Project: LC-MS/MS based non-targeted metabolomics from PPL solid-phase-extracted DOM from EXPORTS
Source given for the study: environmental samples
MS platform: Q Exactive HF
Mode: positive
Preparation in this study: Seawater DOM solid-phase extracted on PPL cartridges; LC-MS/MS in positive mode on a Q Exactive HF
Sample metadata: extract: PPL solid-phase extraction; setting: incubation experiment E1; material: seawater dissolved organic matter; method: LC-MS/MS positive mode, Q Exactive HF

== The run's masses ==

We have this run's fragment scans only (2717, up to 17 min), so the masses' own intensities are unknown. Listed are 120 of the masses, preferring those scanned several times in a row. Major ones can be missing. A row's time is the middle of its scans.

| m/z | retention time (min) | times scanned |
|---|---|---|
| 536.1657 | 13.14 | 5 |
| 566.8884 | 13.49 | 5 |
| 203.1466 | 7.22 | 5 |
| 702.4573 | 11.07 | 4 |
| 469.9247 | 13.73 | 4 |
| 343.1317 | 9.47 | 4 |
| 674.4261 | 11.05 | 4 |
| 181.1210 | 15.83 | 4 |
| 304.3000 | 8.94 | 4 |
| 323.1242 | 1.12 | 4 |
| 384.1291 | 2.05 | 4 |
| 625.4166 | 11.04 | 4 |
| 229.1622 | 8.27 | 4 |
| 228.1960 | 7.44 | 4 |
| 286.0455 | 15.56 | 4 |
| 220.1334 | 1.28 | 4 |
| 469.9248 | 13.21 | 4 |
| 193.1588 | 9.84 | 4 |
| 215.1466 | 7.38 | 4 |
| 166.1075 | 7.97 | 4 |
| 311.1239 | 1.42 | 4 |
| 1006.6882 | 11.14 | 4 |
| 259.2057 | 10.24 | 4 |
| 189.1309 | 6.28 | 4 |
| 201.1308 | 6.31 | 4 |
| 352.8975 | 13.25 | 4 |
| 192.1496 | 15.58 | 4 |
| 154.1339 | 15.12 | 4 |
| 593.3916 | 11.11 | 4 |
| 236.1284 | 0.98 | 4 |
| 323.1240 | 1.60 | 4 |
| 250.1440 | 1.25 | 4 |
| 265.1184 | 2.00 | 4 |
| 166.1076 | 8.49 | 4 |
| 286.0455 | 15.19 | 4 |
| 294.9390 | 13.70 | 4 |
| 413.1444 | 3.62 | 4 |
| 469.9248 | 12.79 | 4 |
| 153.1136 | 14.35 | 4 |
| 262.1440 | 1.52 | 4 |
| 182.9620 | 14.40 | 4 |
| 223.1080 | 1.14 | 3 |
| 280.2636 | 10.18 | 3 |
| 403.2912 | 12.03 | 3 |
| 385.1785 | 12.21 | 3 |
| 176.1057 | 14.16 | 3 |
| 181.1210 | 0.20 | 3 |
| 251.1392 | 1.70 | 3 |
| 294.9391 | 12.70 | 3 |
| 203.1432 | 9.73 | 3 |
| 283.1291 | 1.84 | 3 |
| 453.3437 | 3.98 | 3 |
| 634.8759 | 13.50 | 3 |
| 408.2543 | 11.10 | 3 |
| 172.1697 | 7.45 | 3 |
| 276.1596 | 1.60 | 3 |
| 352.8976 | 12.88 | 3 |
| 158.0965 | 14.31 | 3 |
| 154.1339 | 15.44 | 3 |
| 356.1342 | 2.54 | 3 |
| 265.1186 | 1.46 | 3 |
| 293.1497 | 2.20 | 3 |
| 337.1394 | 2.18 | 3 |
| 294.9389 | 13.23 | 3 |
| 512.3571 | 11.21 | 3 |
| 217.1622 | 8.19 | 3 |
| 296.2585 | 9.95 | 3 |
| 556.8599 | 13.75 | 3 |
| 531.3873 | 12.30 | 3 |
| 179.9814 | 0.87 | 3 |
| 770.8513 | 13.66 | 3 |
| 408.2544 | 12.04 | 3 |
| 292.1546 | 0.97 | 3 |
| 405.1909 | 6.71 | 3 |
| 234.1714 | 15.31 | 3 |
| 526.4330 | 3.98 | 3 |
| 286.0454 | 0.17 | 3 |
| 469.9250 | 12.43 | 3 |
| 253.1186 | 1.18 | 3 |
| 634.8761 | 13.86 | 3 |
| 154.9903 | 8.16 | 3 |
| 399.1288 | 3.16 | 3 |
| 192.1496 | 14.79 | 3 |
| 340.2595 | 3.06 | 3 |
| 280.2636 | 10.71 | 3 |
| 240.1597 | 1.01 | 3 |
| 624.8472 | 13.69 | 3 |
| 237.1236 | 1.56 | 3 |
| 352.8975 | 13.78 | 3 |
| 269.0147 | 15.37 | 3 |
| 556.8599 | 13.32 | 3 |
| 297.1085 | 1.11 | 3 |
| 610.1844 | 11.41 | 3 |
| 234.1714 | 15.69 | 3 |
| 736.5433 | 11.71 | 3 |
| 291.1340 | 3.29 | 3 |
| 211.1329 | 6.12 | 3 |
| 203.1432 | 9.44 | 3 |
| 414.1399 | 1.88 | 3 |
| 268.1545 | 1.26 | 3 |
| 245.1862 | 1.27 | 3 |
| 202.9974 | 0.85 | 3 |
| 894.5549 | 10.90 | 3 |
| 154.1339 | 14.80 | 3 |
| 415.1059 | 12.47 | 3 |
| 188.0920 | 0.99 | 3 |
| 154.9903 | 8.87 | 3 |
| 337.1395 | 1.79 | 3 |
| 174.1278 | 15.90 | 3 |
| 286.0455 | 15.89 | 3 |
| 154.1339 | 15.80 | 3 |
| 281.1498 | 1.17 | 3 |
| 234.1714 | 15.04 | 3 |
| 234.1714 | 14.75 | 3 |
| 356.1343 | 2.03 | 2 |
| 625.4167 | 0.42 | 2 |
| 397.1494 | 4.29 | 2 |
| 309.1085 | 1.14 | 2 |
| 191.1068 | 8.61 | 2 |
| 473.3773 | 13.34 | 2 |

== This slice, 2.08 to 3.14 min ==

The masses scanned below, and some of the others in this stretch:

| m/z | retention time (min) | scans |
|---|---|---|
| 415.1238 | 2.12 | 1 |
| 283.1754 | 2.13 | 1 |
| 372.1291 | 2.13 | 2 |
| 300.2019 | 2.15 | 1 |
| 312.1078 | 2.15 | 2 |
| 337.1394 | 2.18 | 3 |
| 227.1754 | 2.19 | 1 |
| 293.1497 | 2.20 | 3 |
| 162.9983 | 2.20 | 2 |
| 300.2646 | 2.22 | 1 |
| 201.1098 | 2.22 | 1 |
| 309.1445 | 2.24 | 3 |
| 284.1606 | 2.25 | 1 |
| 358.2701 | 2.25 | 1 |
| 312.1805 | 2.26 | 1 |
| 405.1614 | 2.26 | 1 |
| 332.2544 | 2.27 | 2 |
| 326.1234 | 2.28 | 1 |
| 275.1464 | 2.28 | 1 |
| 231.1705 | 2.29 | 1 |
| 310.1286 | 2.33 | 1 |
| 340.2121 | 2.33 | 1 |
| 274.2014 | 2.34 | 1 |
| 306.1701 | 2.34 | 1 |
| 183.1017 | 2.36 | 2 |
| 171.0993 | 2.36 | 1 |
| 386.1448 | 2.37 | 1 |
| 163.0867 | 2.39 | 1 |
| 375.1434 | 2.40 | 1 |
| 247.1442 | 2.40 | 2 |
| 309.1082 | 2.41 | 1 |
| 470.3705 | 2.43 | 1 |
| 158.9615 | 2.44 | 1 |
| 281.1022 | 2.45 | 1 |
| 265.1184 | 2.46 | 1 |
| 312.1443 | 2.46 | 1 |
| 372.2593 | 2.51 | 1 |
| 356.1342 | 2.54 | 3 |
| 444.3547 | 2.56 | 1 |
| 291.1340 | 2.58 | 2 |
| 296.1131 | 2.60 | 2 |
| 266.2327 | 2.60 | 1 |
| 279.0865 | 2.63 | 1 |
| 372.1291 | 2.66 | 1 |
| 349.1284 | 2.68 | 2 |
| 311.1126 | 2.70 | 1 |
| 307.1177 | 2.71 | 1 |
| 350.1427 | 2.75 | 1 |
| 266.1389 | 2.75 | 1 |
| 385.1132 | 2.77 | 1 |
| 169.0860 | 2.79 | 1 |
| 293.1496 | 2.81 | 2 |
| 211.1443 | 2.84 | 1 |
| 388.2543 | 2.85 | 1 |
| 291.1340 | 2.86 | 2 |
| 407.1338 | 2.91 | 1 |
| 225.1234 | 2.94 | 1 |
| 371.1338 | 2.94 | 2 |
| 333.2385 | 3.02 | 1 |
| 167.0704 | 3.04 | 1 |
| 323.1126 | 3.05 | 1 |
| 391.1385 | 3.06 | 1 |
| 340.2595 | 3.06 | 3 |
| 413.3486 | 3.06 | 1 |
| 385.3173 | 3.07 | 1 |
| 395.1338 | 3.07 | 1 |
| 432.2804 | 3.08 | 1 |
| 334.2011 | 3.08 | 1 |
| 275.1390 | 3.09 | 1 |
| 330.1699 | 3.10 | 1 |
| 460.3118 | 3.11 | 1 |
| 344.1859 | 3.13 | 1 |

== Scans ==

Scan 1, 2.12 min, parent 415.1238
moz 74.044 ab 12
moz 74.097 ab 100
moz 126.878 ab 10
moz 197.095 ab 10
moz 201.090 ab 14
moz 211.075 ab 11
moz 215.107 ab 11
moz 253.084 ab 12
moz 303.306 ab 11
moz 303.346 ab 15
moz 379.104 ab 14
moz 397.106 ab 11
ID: Precursor loses 2 H2O to 379.104. Low-mass fragments fit 74.097 C4H12N+.

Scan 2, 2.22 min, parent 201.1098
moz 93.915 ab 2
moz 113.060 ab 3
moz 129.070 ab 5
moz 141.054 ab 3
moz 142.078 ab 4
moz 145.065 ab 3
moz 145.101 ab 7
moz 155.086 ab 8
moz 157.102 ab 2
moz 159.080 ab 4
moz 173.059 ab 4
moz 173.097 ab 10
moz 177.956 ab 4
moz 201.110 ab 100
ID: Not annotated.

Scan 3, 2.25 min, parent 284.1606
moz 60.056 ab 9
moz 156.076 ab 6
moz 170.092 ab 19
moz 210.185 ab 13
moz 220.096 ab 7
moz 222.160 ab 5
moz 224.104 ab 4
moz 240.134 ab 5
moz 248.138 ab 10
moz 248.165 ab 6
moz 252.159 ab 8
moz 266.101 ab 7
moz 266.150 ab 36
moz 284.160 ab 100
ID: Precursor loses H2O to 266.150.

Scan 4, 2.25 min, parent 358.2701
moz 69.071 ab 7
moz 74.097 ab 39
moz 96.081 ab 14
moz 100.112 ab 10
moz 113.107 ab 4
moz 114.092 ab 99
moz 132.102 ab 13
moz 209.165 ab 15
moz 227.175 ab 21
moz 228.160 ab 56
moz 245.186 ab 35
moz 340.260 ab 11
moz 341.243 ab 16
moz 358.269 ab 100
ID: Candidate ion formulas, none certain: C18H36N3O4+ 0.95. Top candidate: [M+H]+ of C18H35N3O4. Precursor loses NH3 to 341.243, H2O to 340.260. Low-mass fragments fit 114.092 C6H12NO+, 100.112 C6H14N+, 96.081 C6H10N+, 74.097 C4H12N+, 69.071 C5H9+.

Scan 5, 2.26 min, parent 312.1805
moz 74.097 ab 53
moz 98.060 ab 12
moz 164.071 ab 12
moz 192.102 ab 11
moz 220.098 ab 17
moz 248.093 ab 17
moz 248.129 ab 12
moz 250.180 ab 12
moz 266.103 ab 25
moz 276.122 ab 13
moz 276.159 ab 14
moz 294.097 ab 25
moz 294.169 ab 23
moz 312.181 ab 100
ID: C16H26NO5+; most likely C16H25NO5 as [M+H]+. No structure assigned. Estimated probability 0.73.

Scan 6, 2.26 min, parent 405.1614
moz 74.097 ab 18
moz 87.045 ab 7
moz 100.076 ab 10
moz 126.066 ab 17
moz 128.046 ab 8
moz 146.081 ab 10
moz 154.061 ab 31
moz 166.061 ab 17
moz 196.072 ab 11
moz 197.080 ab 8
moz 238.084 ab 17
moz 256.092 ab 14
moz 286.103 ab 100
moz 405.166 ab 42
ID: Low-mass fragments fit 166.061 C7H8N3O2+, 154.061 C6H8N3O2+, 126.066 C5H8N3O+, 100.076 C5H10NO+, 74.097 C4H12N+.

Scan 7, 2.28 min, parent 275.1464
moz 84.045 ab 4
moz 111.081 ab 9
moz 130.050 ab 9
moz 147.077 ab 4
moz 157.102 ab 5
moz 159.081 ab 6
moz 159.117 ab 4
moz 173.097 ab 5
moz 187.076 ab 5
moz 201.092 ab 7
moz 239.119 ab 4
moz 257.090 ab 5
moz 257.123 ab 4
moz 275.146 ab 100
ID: Reads as calcium adduct ion (CaC11H27N2OS+). Estimated probability 0.51.

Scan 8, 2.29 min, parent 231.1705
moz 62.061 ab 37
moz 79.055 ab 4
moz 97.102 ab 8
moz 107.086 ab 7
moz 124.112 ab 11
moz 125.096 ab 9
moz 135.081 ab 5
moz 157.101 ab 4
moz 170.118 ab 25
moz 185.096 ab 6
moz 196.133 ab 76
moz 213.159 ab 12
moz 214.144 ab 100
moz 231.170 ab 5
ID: [M+H]+ of C11H22N2O3; best candidate, uncertain: N'-(2-hydroxyethyl)nonanediamide, NC(=O)CCCCCCCC(=O)NCCO. Estimated probability 0.52.
Chance of each structure for C11H22N2O3 [M+H]+:
- N'-(2-hydroxyethyl)nonanediamide, NC(=O)CCCCCCCC(=O)NCCO 52%
- other 48%

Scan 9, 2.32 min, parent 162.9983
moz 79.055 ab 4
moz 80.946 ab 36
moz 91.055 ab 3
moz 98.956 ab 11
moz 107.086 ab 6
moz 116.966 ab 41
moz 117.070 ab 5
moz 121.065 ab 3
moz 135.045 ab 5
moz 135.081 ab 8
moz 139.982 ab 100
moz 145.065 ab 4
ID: Reads as inorganic or metal-containing ion. A better scan would help confirm this. Estimated probability 0.78.

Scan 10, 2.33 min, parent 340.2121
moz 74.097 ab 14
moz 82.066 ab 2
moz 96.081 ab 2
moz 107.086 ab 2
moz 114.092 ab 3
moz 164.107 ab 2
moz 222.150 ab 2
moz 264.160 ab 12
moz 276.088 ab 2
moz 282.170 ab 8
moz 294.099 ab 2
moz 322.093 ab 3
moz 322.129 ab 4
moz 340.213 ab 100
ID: Tentative composition C18H30NO5+. Estimated probability 0.76.

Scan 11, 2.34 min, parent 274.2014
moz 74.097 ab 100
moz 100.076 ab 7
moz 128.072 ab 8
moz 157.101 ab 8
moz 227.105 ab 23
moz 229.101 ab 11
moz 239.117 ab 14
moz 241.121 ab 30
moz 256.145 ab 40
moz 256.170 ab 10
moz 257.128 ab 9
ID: The ion is C14H28NO4+.

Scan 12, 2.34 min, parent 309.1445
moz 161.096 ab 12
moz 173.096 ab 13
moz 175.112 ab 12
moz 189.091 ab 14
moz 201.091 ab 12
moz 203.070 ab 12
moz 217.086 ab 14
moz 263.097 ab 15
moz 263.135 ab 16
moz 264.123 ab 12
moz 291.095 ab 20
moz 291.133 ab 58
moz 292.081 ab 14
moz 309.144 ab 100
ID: Precursor loses CH3NO to 264.123.

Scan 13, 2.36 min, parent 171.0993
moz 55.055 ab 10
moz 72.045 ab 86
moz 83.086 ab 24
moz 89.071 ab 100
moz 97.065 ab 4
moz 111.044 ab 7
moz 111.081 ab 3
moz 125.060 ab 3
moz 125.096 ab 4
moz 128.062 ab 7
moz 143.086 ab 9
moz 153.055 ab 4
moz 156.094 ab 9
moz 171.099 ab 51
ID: Low-mass fragments fit 111.044 C6H7O2+.

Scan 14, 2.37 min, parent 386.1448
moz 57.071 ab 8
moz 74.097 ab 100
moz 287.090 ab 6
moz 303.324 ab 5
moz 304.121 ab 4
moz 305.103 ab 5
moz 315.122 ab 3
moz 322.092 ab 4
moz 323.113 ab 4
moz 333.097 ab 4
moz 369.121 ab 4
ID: Tentative composition C17H24NO9+. Another ion of the same compound would help confirm this. Estimated probability 0.82.

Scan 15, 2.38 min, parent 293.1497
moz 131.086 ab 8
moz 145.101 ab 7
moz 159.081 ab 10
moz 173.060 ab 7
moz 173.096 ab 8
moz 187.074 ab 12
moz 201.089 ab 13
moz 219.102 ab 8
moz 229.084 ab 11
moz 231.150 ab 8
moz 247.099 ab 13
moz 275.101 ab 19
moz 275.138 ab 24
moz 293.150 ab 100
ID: The ion is C15H21N2O4+. A better scan would help confirm this. Estimated probability 0.91.
Chance of each structure for C15H20N2O4 [M+H]+:
- Epiderstatin, CC1CC(C)C(O)=NC1=CC(=O)CC1CC(=O)N=C(O)C1 16%
- Bripiodionen, CC(C)C1OC(=C2C(=O)C(CC(N)=O)N=C2O)C=CC1C 6%
- other 78%

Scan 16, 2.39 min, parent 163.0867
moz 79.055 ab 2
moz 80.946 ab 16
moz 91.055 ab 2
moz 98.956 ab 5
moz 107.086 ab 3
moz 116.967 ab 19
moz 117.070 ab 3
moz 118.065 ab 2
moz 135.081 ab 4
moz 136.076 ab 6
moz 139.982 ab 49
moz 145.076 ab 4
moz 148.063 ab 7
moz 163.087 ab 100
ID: Tentative composition C9H11N2O+.

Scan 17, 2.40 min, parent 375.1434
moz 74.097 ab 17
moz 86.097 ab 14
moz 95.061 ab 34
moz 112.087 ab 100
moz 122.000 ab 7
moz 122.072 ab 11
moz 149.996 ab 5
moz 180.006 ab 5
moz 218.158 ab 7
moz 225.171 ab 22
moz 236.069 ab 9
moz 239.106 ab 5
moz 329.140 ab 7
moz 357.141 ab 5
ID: Low-mass fragments fit 122.072 C6H8N3+, 112.087 C5H10N3+, 95.061 C5H7N2+, 86.097 C5H12N+, 74.097 C4H12N+.

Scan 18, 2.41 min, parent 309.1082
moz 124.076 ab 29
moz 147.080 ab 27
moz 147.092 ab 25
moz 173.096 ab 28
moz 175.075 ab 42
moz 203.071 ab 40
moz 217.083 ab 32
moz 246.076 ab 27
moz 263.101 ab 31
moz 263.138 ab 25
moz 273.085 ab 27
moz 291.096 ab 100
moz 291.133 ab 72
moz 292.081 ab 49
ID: C14H17N2O6+; most likely C14H16N2O6 as [M+H]+. No structure assigned. A better scan would help confirm this. Estimated probability 0.72.

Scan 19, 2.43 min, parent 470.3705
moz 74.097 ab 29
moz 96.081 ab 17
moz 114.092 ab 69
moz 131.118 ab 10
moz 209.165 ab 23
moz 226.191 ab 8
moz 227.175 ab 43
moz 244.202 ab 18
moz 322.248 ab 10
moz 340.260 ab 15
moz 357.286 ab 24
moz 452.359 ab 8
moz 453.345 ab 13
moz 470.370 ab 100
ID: Tentative composition C24H48N5O4+. Estimated probability 0.84.

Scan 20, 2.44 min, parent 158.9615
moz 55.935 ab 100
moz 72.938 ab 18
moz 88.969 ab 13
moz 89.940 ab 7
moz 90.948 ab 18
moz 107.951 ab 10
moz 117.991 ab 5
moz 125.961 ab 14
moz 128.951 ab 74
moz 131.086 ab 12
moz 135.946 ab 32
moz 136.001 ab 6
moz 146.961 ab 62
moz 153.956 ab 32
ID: Reads as salt cluster ion. Estimated probability 0.80.

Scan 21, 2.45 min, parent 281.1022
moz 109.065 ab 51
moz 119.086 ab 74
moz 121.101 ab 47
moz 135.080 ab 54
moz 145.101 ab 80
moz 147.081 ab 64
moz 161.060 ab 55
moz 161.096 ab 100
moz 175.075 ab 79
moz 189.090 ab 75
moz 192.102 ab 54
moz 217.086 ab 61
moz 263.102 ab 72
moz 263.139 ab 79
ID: C14H17O6+; most likely C14H16O6 as [M+H]+. No structure assigned. Estimated probability 0.84.
Chance of each structure for C14H16O6 [M+H]+:
- CC12COC(=O)C1(O)C1CC3(CC(=O)O1)C2=CCC3O 12%
- CC12OC3(C)C4C(=O)OC1C1(C)OC4(C)C3C(=O)OC21 5%
- CC12OC3(C)C4OC(=O)C1C1(C)OC4(C)C3C(=O)OC21 5%
- other 78%

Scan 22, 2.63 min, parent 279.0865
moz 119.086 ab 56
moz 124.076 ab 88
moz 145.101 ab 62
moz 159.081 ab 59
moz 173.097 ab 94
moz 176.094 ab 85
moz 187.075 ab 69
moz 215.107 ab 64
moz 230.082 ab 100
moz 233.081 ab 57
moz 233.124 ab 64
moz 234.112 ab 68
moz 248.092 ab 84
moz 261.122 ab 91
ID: The ion is C14H15O6+. Another ion of the same compound would help confirm this. Estimated probability 0.95.

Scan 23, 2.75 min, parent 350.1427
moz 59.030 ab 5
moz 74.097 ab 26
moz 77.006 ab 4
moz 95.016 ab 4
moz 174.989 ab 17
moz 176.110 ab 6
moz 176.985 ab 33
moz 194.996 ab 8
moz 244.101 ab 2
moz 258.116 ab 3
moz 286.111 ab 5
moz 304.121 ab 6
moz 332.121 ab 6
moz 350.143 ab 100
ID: Low-mass fragments fit 74.097 C4H12N+.

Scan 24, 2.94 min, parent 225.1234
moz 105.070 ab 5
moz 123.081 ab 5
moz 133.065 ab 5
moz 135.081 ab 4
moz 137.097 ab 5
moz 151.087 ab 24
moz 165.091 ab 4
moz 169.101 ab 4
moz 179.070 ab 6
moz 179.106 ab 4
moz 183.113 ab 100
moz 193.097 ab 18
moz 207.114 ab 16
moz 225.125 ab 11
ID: C11H17N2O3+; most likely C11H16N2O3 as [M+H]+. No structure assigned. Estimated probability 0.86.

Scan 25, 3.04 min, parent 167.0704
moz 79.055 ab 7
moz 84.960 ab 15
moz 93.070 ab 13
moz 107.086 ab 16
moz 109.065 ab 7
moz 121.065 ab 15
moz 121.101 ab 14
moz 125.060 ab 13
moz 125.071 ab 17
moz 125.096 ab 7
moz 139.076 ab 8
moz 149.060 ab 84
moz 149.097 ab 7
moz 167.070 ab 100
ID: C9H11O3+; most likely C9H10O3 as [M+H]+. No structure assigned. Estimated probability 0.78.

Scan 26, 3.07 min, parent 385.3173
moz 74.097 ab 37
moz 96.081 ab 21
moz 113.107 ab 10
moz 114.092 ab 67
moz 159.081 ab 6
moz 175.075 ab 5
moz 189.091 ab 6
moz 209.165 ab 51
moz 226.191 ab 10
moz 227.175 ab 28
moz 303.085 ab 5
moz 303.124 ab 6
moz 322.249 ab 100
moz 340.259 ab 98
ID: Low-mass fragments fit 114.092 C6H12NO+, 113.107 C6H13N2+, 96.081 C6H10N+, 74.097 C4H12N+.

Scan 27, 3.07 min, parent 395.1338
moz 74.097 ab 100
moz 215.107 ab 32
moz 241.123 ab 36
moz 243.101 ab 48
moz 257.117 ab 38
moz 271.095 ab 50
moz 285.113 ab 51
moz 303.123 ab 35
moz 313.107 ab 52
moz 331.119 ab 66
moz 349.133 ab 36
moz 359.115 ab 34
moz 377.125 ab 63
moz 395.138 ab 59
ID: C19H23O9+; most likely C19H22O9 as [M+H]+. No structure assigned. Estimated probability 0.91.

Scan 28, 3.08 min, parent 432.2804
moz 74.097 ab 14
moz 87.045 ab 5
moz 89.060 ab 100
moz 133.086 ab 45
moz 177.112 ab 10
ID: [M+NH4]+ of C18H38O10, probably Nonaethylene glycol, OCCOCCOCCOCCOCCOCCOCCOCCOCCO. Estimated probability 0.86. Likely class: Organooxygen compounds.
Chance of each structure for C18H38O10 [M+NH4]+:
- Nonaethylene glycol, OCCOCCOCCOCCOCCOCCOCCOCCOCCO 86%
- other 14%

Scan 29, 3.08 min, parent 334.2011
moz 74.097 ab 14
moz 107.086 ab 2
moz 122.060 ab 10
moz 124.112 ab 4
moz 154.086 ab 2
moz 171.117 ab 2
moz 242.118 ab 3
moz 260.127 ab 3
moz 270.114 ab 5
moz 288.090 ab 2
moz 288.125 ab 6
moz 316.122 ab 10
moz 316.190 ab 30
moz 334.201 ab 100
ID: C19H28NO4+; most likely C19H27NO4 as [M+H]+. No structure assigned.

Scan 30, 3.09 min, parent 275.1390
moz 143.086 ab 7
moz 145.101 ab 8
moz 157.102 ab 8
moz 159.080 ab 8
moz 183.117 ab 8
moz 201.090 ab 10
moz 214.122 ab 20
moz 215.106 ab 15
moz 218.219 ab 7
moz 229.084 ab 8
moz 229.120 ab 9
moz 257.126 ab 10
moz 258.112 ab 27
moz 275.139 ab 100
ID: The ion is C15H19N2O3+. A better scan would help confirm this. Estimated probability 0.95.

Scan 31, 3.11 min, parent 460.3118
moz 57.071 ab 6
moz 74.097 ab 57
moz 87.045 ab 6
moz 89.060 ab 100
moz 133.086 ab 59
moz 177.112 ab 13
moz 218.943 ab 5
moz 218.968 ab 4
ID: Tentative composition C20H46NO10+. Estimated probability 0.57.

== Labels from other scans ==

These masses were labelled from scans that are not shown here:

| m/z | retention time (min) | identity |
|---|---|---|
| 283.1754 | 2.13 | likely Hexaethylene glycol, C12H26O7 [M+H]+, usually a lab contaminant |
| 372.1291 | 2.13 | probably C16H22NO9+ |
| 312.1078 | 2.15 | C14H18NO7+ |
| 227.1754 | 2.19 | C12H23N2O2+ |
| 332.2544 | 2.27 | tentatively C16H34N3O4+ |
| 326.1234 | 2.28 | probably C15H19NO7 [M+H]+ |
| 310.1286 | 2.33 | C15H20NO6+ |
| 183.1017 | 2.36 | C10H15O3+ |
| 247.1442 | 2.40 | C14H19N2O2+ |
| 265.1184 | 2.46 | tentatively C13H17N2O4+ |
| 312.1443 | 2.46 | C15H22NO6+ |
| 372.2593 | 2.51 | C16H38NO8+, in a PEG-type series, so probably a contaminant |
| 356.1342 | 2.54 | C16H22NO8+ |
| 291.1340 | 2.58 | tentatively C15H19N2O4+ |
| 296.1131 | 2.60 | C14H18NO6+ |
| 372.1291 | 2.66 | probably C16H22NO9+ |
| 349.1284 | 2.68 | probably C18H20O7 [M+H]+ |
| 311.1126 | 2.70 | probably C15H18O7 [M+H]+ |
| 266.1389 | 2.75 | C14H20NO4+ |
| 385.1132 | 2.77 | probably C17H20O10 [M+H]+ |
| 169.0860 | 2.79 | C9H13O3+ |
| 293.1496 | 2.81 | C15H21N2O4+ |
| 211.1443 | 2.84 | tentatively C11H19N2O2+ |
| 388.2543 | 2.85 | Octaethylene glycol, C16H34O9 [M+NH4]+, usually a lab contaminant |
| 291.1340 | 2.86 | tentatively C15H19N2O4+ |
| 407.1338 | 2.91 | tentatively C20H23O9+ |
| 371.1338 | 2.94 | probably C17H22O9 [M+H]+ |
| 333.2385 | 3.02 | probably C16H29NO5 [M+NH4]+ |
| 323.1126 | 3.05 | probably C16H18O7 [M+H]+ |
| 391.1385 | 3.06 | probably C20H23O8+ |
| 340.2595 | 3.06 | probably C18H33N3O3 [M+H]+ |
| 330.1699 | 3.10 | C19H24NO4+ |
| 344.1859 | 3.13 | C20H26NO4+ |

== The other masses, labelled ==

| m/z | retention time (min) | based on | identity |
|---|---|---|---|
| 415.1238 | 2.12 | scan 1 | unknown |
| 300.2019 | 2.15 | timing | probably [M+NH4]+ of the molecule that gives 283.1754 (likely Hexaethylene glycol), usually a lab contaminant |
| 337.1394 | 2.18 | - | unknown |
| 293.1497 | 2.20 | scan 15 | probably C15H21N2O4+ |
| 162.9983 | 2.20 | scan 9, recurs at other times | probably an inorganic or metal-containing ion (perhaps background, or a peak's tail) |
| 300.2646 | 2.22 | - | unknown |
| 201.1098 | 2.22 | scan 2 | unknown |
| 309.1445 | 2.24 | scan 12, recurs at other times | unknown (perhaps background, or a peak's tail) |
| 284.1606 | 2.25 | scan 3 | unknown |
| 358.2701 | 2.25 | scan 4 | unknown |
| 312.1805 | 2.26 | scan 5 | probably C16H25NO5 [M+H]+ |
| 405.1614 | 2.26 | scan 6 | unknown |
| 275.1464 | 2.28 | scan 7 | probably a calcium adduct ion |
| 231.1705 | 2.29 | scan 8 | tentatively N'-(2-hydroxyethyl)nonanediamide, C11H22N2O3 [M+H]+ |
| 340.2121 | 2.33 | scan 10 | tentatively C18H30NO5+ |
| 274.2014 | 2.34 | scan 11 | probably C14H28NO4+ |
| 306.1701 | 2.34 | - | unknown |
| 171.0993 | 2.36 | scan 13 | unknown |
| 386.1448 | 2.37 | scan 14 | tentatively C17H24NO9+ |
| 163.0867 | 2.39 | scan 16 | tentatively C9H11N2O+ |
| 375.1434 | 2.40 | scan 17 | unknown |
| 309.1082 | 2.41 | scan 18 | probably C14H16N2O6 [M+H]+ |
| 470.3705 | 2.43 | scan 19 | tentatively C24H48N5O4+ |
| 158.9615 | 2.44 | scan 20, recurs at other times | probably a salt cluster ion (perhaps background, or a peak's tail) |
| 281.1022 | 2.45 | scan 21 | probably C14H16O6 [M+H]+ |
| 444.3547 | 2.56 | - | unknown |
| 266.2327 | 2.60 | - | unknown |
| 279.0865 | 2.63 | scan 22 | probably C14H15O6+ |
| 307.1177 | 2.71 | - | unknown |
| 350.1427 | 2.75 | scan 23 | unknown |
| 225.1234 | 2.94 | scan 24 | probably C11H16N2O3 [M+H]+ |
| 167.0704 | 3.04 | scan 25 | probably C9H10O3 [M+H]+ |
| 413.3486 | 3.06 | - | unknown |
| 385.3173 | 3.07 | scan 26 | unknown |
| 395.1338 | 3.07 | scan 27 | probably C19H22O9 [M+H]+ |
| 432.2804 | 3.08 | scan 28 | likely Nonaethylene glycol, C18H38O10 [M+NH4]+, usually a lab contaminant |
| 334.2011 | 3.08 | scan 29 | probably C19H27NO4 [M+H]+ |
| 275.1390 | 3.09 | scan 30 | probably C15H19N2O3+ |
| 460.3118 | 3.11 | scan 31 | tentatively C20H46NO10+, in a PEG-type series, so probably a contaminant |

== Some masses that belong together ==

- At 2.13 min, 2 masses probably come from one molecule, likely Hexaethylene glycol (C12H26O7), usually a lab contaminant: 283.1754 [M+H]+ and 300.2019 [M+NH4]+.